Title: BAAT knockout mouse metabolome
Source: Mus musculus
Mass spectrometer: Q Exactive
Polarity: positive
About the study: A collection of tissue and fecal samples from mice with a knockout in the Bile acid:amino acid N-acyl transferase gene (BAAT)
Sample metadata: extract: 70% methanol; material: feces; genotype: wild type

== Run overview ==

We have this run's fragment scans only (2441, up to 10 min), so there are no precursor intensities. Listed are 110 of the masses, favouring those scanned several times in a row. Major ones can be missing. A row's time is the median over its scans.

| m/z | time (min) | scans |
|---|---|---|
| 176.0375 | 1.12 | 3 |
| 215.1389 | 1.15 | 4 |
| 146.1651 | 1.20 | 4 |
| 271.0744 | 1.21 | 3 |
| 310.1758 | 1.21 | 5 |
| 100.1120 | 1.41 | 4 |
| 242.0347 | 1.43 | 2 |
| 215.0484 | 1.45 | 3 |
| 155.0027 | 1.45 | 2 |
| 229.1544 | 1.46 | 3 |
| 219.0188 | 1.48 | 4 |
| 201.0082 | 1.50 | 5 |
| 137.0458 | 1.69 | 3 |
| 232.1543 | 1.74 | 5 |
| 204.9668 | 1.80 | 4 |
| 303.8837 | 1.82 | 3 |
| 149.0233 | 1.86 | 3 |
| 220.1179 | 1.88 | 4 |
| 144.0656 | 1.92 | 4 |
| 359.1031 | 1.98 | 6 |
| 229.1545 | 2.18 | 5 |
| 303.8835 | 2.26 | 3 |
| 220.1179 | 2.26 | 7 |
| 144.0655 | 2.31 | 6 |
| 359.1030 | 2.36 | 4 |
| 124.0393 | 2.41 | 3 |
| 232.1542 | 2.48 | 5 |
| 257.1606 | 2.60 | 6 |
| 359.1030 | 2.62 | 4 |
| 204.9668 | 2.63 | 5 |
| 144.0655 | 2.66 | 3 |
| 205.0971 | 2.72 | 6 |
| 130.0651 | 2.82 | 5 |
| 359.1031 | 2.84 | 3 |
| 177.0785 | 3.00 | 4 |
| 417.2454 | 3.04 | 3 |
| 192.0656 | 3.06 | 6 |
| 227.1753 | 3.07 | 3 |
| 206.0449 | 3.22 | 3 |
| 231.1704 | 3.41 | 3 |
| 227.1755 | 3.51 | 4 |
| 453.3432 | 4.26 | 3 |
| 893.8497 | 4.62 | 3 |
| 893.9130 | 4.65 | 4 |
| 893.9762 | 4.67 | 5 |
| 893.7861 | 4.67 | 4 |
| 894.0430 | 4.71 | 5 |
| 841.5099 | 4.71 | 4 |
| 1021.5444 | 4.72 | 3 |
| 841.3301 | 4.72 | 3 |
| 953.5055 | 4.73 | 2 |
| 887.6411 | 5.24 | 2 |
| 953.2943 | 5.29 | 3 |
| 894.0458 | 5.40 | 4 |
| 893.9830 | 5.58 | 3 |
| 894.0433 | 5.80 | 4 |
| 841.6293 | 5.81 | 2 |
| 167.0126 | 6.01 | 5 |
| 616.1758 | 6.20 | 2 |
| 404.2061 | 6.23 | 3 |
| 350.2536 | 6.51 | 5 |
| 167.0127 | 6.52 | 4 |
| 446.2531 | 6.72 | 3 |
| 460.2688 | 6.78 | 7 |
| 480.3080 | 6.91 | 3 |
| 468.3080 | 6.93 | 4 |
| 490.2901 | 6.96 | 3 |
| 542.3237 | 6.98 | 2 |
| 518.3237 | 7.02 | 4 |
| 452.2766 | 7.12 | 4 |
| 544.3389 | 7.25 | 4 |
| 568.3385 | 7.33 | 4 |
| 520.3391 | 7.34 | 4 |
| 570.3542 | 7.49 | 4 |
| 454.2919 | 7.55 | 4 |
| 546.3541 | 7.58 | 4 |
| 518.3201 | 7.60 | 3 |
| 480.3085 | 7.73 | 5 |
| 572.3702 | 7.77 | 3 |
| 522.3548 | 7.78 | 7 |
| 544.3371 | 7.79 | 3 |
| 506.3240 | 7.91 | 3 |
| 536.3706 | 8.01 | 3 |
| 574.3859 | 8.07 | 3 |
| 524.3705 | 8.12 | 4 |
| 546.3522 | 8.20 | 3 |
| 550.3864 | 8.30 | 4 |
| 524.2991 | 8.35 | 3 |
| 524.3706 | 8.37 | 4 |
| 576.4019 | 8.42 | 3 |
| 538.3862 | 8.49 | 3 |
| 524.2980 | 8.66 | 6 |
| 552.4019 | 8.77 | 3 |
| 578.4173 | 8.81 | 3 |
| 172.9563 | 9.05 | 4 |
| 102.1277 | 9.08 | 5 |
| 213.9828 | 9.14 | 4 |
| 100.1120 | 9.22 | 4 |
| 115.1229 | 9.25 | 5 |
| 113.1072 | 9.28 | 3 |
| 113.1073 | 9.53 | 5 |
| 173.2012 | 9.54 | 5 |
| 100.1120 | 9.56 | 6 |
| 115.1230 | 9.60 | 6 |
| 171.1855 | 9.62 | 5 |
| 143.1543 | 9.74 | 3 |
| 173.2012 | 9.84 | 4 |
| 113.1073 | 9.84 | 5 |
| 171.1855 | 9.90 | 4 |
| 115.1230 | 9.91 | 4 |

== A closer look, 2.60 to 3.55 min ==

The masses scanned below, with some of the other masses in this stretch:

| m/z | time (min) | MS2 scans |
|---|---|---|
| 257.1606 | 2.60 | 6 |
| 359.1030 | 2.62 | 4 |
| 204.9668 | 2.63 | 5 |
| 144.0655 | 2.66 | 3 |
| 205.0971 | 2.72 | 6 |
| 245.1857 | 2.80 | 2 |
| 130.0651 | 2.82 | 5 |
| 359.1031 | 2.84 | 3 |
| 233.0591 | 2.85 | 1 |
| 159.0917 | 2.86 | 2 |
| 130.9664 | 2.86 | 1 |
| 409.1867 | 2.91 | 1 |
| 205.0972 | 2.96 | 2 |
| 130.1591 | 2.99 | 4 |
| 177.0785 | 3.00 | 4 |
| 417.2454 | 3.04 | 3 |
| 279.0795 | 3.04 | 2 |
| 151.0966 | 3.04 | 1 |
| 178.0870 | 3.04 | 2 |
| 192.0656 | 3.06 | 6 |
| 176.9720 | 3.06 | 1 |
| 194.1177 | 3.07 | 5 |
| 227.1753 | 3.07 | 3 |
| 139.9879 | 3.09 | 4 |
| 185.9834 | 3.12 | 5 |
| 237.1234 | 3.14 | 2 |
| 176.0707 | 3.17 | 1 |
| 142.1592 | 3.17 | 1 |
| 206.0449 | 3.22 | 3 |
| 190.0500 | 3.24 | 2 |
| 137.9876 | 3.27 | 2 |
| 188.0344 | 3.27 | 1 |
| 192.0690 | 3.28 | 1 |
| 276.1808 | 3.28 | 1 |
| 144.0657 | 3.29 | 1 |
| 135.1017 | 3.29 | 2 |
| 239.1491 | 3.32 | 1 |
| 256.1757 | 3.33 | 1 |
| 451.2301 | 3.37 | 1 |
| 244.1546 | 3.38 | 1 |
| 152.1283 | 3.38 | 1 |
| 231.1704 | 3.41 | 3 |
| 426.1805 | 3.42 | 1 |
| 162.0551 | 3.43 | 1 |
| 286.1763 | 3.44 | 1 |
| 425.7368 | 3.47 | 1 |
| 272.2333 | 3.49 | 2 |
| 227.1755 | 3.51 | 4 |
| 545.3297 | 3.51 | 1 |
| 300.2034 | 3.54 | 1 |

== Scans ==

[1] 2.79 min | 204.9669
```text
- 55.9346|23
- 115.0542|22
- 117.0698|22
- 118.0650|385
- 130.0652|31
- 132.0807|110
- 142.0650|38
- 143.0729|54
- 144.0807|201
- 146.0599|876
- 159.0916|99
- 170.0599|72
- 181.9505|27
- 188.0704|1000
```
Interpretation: Likely inorganic or metal-containing ion. A better scan would help confirm this. Confidence 0.78.

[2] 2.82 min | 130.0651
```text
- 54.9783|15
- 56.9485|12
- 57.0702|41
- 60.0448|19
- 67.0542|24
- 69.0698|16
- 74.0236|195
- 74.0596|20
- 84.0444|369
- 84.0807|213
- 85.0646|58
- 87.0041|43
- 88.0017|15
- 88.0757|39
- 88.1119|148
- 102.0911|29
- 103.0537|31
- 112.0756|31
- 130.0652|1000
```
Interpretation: Tentative composition C9H8N+. May be an in-source fragment.

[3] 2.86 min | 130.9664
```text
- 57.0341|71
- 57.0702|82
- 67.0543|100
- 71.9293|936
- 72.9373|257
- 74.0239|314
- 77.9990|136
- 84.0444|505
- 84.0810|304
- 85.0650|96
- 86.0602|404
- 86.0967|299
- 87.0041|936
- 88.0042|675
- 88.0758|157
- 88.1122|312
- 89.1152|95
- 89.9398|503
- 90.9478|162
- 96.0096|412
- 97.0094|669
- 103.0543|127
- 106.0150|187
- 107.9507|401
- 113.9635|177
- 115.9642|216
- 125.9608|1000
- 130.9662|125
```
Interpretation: Reads as iron adduct ion (FeC2H5NO2+). Confidence 0.97.

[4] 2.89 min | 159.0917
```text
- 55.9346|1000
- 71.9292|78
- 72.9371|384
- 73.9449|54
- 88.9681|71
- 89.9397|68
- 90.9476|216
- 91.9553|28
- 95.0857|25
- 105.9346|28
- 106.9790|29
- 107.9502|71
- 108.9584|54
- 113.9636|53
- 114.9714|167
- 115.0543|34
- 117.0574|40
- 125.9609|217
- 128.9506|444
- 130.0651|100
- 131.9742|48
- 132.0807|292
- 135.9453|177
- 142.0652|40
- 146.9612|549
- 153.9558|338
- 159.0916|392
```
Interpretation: Likely inorganic or metal-containing ion. Confidence 0.80.

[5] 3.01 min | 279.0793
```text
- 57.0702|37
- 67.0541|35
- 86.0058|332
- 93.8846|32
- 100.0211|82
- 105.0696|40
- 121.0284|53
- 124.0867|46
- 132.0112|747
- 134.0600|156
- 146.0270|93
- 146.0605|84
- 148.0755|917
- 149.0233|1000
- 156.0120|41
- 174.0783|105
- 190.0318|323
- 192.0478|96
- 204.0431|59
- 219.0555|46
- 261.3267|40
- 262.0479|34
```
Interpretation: Likely O=C(O)C1CSC(Cc2c[nH]c3ccc(O)cc23)N1 (C13H14N2O3S, [M+H]+). Confidence 0.72.
Fragment ions: m/z 86.0058 C3H4NS+ | m/z 100.0211 C4H6NS+ | m/z 105.0696 C8H9+ | m/z 121.0284 C7H5O2+ | m/z 132.0112 C4H6NO2S+ | m/z 134.0600 C8H8NO+ | m/z 146.0270 C5H8NO2S+ | m/z 146.0605 C9H8NO+ | m/z 148.0755 C9H10NO+ | m/z 149.0233 C8H5O3+ | m/z 156.0120 C6H6NO2S+ | m/z 174.0783 C10H10N2O+• | m/z 190.0318 C10H8NOS+ loss of C3H7NO2 | m/z 192.0478 C10H10NOS+ loss of C3H5NO2
Candidates for C13H14N2O3S [M+H]+, with the chance of each: O=C(O)C1CSC(Cc2c[nH]c3ccc(O)cc23)N1 72% | something else 28%

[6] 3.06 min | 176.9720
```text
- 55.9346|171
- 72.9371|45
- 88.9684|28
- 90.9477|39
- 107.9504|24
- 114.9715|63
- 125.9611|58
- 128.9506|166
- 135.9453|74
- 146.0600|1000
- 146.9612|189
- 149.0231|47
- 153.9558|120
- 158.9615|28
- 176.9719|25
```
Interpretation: Likely inorganic or metal-containing ion. Confidence 0.80.

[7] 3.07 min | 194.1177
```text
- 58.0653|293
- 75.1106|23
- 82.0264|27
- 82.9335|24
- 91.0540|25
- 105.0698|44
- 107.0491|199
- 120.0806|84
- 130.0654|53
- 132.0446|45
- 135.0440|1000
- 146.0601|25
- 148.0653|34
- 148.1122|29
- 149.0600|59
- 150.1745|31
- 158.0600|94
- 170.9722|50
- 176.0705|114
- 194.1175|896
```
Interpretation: Tentatively (4-carboxyphenyl)methyl-trimethylazanium, C[N+](C)(C)Cc1ccc(C(=O)O)cc1 (C11H16NO2, [M]+). Confidence 0.54.
Fragment ions: m/z 58.0653 C3H8N+ | m/z 105.0698 C8H9+ loss of C3H7NO2 | m/z 107.0491 C7H7O+ loss of C4H9NO | m/z 120.0806 C8H10N+ loss of C3H6O2 | m/z 130.0654 C9H8N+ | m/z 132.0446 C8H6NO+ | m/z 135.0440 C8H7O2+ loss of C3H9N | m/z 149.0600 C9H9O2+ loss of C2H7N | m/z 194.1175 precursor
Candidates for C11H16NO2 [M]+, with the chance of each: (4-carboxyphenyl)methyl-trimethylazanium, C[N+](C)(C)Cc1ccc(C(=O)O)cc1 54% | (3-carboxyphenyl)methyl-trimethylazanium, C[N+](C)(C)Cc1cccc(C(=O)O)c1 6% | something else 40%

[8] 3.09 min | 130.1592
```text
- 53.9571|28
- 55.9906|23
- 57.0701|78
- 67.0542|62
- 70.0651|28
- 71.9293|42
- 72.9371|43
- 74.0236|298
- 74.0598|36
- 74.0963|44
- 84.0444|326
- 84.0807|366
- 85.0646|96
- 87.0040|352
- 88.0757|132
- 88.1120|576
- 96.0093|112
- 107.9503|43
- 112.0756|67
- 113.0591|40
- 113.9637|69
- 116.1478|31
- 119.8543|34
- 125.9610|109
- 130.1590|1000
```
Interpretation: Tentative composition C8H20N+.

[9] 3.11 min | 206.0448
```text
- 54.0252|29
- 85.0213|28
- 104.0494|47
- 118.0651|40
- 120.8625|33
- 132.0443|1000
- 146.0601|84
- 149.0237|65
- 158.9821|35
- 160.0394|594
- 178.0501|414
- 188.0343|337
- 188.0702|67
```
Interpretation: Tentatively xanthurenic acid, O=C(O)c1cc(O)c2cccc(O)c2n1 (C10H7NO4, [M+H]+). Confidence 0.63.
Fragment ions: m/z 104.0494 C7H6N+ | m/z 118.0651 C8H8N+ loss of C2O4 | m/z 132.0443 C8H6NO+ loss of C2H2O3 | m/z 149.0237 C8H5O3+ loss of C2H3NO | m/z 160.0394 C9H6NO2+ loss of CH2O2 | m/z 178.0501 C9H8NO3+ loss of CO | m/z 188.0343 C10H6NO3+ loss of H2O
Candidates for C10H7NO4 [M+H]+, with the chance of each: xanthurenic acid, O=C(O)c1cc(O)c2cccc(O)c2n1 63% | something else 37%

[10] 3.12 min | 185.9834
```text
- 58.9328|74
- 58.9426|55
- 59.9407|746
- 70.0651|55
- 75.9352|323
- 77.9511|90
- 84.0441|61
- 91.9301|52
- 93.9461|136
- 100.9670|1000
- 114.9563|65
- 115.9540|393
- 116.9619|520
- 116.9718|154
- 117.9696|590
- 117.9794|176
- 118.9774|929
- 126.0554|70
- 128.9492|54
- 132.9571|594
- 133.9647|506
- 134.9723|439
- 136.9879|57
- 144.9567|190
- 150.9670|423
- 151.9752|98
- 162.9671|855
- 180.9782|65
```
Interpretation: Likely inorganic or metal-containing ion. Confidence 0.80.

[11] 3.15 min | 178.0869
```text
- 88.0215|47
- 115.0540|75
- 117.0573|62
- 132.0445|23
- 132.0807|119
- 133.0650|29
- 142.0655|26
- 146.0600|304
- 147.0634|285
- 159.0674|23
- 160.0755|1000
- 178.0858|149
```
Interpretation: Likely 5-Hydroxytryptophol, OCCc1c[nH]c2ccc(O)cc12 (C10H11NO2, [M+H]+). Confidence 0.78.
Fragment ions: m/z 115.0540 C9H7+ loss of CH5NO2 | m/z 132.0807 C9H10N+ loss of CH2O2 | m/z 146.0600 C9H8NO+ loss of CH4O | m/z 160.0755 C10H10NO+ loss of H2O | m/z 178.0858 precursor
Candidates for C10H11NO2 [M+H]+, with the chance of each: 5-Hydroxytryptophol, OCCc1c[nH]c2ccc(O)cc12 78% | something else 22%

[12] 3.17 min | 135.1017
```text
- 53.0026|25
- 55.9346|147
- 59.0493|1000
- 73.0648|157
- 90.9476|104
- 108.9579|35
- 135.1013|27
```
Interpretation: Likely Diglyme, COCCOCCOC (C6H14O3, [M+H]+). Confidence 0.73.
Fragment ions: m/z 59.0493 C3H7O+ loss of C3H8O2 | m/z 73.0648 C4H9O+ loss of C2H6O2 | m/z 135.1013 precursor
Candidates for C6H14O3 [M+H]+, with the chance of each: Diglyme, COCCOCCOC 73% | something else 27%

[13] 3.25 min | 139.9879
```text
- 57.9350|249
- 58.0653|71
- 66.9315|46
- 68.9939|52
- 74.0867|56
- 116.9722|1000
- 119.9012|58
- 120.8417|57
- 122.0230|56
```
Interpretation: Likely inorganic or metal-containing ion. A better scan would help confirm this. Confidence 0.78.

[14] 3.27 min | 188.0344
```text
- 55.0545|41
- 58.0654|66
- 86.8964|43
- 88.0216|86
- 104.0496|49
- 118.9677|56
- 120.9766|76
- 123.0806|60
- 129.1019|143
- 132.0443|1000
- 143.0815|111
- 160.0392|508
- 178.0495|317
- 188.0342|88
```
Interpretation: Appears at about the same time as scan 9, and the two masses fit one molecule, C10H7NO4, as [M+H]+ there and [M+H-H2O]+ here. From this scan alone: Reads as calcium adduct ion (CaC4H10N3O3+). Confidence 0.70.

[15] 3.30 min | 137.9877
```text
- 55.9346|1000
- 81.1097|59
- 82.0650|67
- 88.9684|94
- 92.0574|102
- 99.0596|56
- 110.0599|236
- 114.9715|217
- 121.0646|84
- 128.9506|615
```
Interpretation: Likely inorganic or metal-containing ion. Confidence 0.80.

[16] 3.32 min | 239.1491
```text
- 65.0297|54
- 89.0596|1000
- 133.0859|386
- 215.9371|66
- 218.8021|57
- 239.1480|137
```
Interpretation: Tentatively pentaethylene glycol, OCCOCCOCCOCCOCCO (C10H22O6, [M+H]+). Confidence 0.62.
Fragment ions: m/z 89.0596 C4H9O2+ | m/z 133.0859 C6H13O3+ | m/z 239.1480 precursor
Candidates for C10H22O6 [M+H]+, with the chance of each: pentaethylene glycol, OCCOCCOCCOCCOCCO 62% | 4-[2-[2-(2-hydroxyethoxy)ethoxy]ethoxy]butane-1,3-diol, OCCOCCOCCOCC(O)CCO 3% | something else 35%

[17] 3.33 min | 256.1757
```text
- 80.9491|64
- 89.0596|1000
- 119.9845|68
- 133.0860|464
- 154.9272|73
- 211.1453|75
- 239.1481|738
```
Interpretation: Comes out with scan 16, and the two masses fit one molecule, C10H22O6, as [M+H]+ there and [M+NH4]+ here. Likely pentaethylene glycol, OCCOCCOCCOCCOCCO (C10H22O6, [M+NH4]+). Confidence 0.89.
Fragment ions: m/z 89.0596 C4H9O2+ | m/z 133.0860 C6H13O3+ | m/z 239.1481 C10H23O6+ loss of NH3
Candidates for C10H22O6 [M+NH4]+, with the chance of each: pentaethylene glycol, OCCOCCOCCOCCOCCO 89% | something else 11%

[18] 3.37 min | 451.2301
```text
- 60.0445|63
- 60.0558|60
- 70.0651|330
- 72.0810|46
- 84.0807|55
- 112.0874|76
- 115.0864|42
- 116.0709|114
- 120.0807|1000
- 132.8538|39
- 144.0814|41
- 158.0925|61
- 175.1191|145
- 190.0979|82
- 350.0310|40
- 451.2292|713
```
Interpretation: [M+H]+ of C20H30N6O6; a weak lead is Phe-Arg-Glu, NC(N)=NCCCC(NC(=O)C(N)Cc1ccccc1)C(=O)NC(CCC(=O)O)C(=O)O or something close to it. Confidence 0.52.
Fragment ions: m/z 60.0445 C2H6NO+ | m/z 70.0651 C4H8N+ | m/z 72.0810 C4H10N+ | m/z 84.0807 C5H10N+ | m/z 112.0874 C5H10N3+ | m/z 115.0864 C5H11N2O+ | m/z 116.0709 C5H10NO2+ | m/z 120.0807 C8H10N+ | m/z 144.0814 C10H10N+ | m/z 158.0925 C6H12N3O2+ | m/z 175.1191 C6H15N4O2+ | m/z 190.0979 C10H12N3O+ | m/z 451.2292 precursor

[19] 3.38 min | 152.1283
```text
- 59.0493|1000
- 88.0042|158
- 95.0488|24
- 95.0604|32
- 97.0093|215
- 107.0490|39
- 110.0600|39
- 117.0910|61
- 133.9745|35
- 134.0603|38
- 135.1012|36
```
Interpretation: Ion C6H18NO3+, likely [M+NH4]+ of C6H14O3; structure open. A better scan would help confirm this. Confidence 0.87.
Fragment ions: m/z 59.0493 C3H7O+ | m/z 117.0910 C6H13O2+ loss of H2O + NH3
Candidates for C6H14O3 [M+NH4]+, with the chance of each: poly(propylene glycol) macromolecule, CC(O)COC(C)CO 10% | 1,1'-oxydi-2-propanol, CC(O)COCC(C)O 10% | 2-(1-hydroxypropan-2-yloxy)propan-1-ol, CC(CO)OC(C)CO 4% | something else 76%

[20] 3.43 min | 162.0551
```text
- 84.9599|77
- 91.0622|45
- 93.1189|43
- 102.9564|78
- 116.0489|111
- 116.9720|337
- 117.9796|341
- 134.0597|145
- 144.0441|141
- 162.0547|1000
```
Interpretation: Ion C9H8NO2+, likely [M+H]+ of C9H7NO2; structure open.

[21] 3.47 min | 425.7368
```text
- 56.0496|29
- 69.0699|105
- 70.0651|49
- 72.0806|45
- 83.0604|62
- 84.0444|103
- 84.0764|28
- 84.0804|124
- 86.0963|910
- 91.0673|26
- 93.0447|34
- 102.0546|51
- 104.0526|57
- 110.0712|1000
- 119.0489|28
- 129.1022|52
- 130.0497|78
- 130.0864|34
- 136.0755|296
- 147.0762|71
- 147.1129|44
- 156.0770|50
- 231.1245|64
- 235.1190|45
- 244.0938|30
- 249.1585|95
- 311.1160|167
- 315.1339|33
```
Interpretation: By mass alone: 147.0762 C5H11N2O3+, 136.0755 C8H10NO+, 130.0497 C5H8NO3+, 129.1022 C6H13N2O+, 110.0712 C5H8N3+, 102.0546 C4H8NO2+, 86.0963 C5H12N+, 84.0804 C5H10N+, 84.0444 C4H6NO+, 83.0604 C4H7N2+, 69.0699 C5H9+. Formula: undetermined. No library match.

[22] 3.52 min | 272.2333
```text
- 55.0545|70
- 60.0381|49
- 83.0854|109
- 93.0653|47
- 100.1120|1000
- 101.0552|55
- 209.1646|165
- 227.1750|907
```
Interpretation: Ion C14H30N3O2+, likely [M+H]+ of C14H29N3O2; structure open. A better scan would help confirm this. Confidence 0.74.
Fragment ions: m/z 55.0545 C4H7+ | m/z 83.0854 C6H11+ | m/z 93.0653 C2H9N2O2+ | m/z 100.1120 C6H14N+ | m/z 209.1646 C12H21N2O+ | m/z 227.1750 C12H23N2O2+ loss of C2H7N
Candidates for C14H29N3O2 [M+H]+, with the chance of each: CCCCC(=O)NCCCCNCCCNC(C)=O (in silico) 13% | CCCCC(=O)NCCCNCCCCNC(C)=O (in silico) 4% | something else 83%

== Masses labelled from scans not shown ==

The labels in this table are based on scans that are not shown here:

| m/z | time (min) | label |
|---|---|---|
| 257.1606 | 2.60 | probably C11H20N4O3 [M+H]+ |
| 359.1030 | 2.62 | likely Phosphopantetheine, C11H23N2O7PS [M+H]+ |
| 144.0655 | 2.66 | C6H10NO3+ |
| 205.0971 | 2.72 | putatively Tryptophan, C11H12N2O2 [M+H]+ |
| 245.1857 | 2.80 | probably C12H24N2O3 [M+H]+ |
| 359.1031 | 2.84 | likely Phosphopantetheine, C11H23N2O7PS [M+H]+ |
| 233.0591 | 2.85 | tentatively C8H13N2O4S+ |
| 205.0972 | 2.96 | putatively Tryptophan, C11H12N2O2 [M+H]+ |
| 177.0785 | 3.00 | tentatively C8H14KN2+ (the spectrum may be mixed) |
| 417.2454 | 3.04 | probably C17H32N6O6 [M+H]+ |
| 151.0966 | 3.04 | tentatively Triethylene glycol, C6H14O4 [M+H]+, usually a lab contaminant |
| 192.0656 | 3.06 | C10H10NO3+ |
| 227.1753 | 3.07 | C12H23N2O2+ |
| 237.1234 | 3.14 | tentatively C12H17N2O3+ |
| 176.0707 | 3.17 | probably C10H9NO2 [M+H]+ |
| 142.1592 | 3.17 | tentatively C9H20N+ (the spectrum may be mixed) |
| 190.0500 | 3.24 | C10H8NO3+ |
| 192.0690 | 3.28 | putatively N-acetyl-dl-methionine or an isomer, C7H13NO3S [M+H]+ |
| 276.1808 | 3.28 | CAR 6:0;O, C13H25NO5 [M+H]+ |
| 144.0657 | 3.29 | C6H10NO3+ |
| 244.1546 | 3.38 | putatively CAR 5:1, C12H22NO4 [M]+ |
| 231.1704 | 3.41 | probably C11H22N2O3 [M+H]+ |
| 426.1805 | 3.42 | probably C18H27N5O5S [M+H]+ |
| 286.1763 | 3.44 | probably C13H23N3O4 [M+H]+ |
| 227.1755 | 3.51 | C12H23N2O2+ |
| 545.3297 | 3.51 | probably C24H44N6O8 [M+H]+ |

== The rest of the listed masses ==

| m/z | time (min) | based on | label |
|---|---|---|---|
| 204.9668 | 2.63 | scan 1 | probably an inorganic or metal-containing ion |
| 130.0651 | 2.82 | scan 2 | tentatively C9H8N+ |
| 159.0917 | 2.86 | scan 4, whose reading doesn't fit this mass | unknown |
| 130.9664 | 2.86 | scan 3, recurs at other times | probably an iron adduct ion (perhaps background, or a peak's tail) |
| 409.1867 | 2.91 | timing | probably [2M+H]+ of the molecule that gives 205.0972 (putatively Tryptophan) |
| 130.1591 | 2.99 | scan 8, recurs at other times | tentatively C8H20N+ (perhaps background, or a peak's tail) |
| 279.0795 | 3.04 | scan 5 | likely O=C(O)C1CSC(Cc2c[nH]c3ccc(O)cc23)N1, C13H14N2O3S [M+H]+ |
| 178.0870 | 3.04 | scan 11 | likely 5-Hydroxytryptophol, C10H11NO2 [M+H]+ |
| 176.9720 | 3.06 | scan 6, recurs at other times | probably an inorganic or metal-containing ion (perhaps background, or a peak's tail) |
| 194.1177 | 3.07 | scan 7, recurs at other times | tentatively (4-carboxyphenyl)methyl-trimethylazanium, C11H16NO2 [M]+, usually a lab contaminant (perhaps background, or a peak's tail) |
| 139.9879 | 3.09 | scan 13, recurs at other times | probably an inorganic or metal-containing ion (perhaps background, or a peak's tail) |
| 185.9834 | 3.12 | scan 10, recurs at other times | probably an inorganic or metal-containing ion (perhaps background, or a peak's tail) |
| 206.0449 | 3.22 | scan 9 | tentatively xanthurenic acid, C10H7NO4 [M+H]+ |
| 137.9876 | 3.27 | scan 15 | probably an inorganic or metal-containing ion |
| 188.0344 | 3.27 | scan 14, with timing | probably [M+H-H2O]+ of the molecule that gives 206.0449 (tentatively xanthurenic acid) |
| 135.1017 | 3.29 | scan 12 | likely Diglyme, C6H14O3 [M+H]+, usually a lab contaminant |
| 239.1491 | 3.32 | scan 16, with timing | probably [M+H]+ of the molecule that gives 256.1757 (likely pentaethylene glycol), usually a lab contaminant |
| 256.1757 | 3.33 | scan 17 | likely pentaethylene glycol, C10H22O6 [M+NH4]+, usually a lab contaminant |
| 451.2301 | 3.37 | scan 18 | tentatively Phe-Arg-Glu or an isomer, C20H30N6O6 [M+H]+ |
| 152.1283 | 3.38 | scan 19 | probably C6H14O3 [M+NH4]+ |
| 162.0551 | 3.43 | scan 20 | probably C9H7NO2 [M+H]+ |
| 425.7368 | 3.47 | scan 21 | unknown |
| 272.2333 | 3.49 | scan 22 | probably C14H29N3O2 [M+H]+ |
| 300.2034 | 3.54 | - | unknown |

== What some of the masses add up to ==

- At 2.96 min, 2 masses probably come from one molecule, putatively Tryptophan (C11H12N2O2): 205.0972 [M+H]+ and 409.1867 [2M+H]+.
- At 3.22 min, 2 masses probably come from one molecule, tentatively xanthurenic acid (C10H7NO4): 206.0449 [M+H]+ and 188.0344 [M+H-H2O]+.
- At 3.33 min, 2 masses probably come from one molecule, likely pentaethylene glycol (C10H22O6), usually a lab contaminant: 256.1757 [M+NH4]+ and 239.1491 [M+H]+.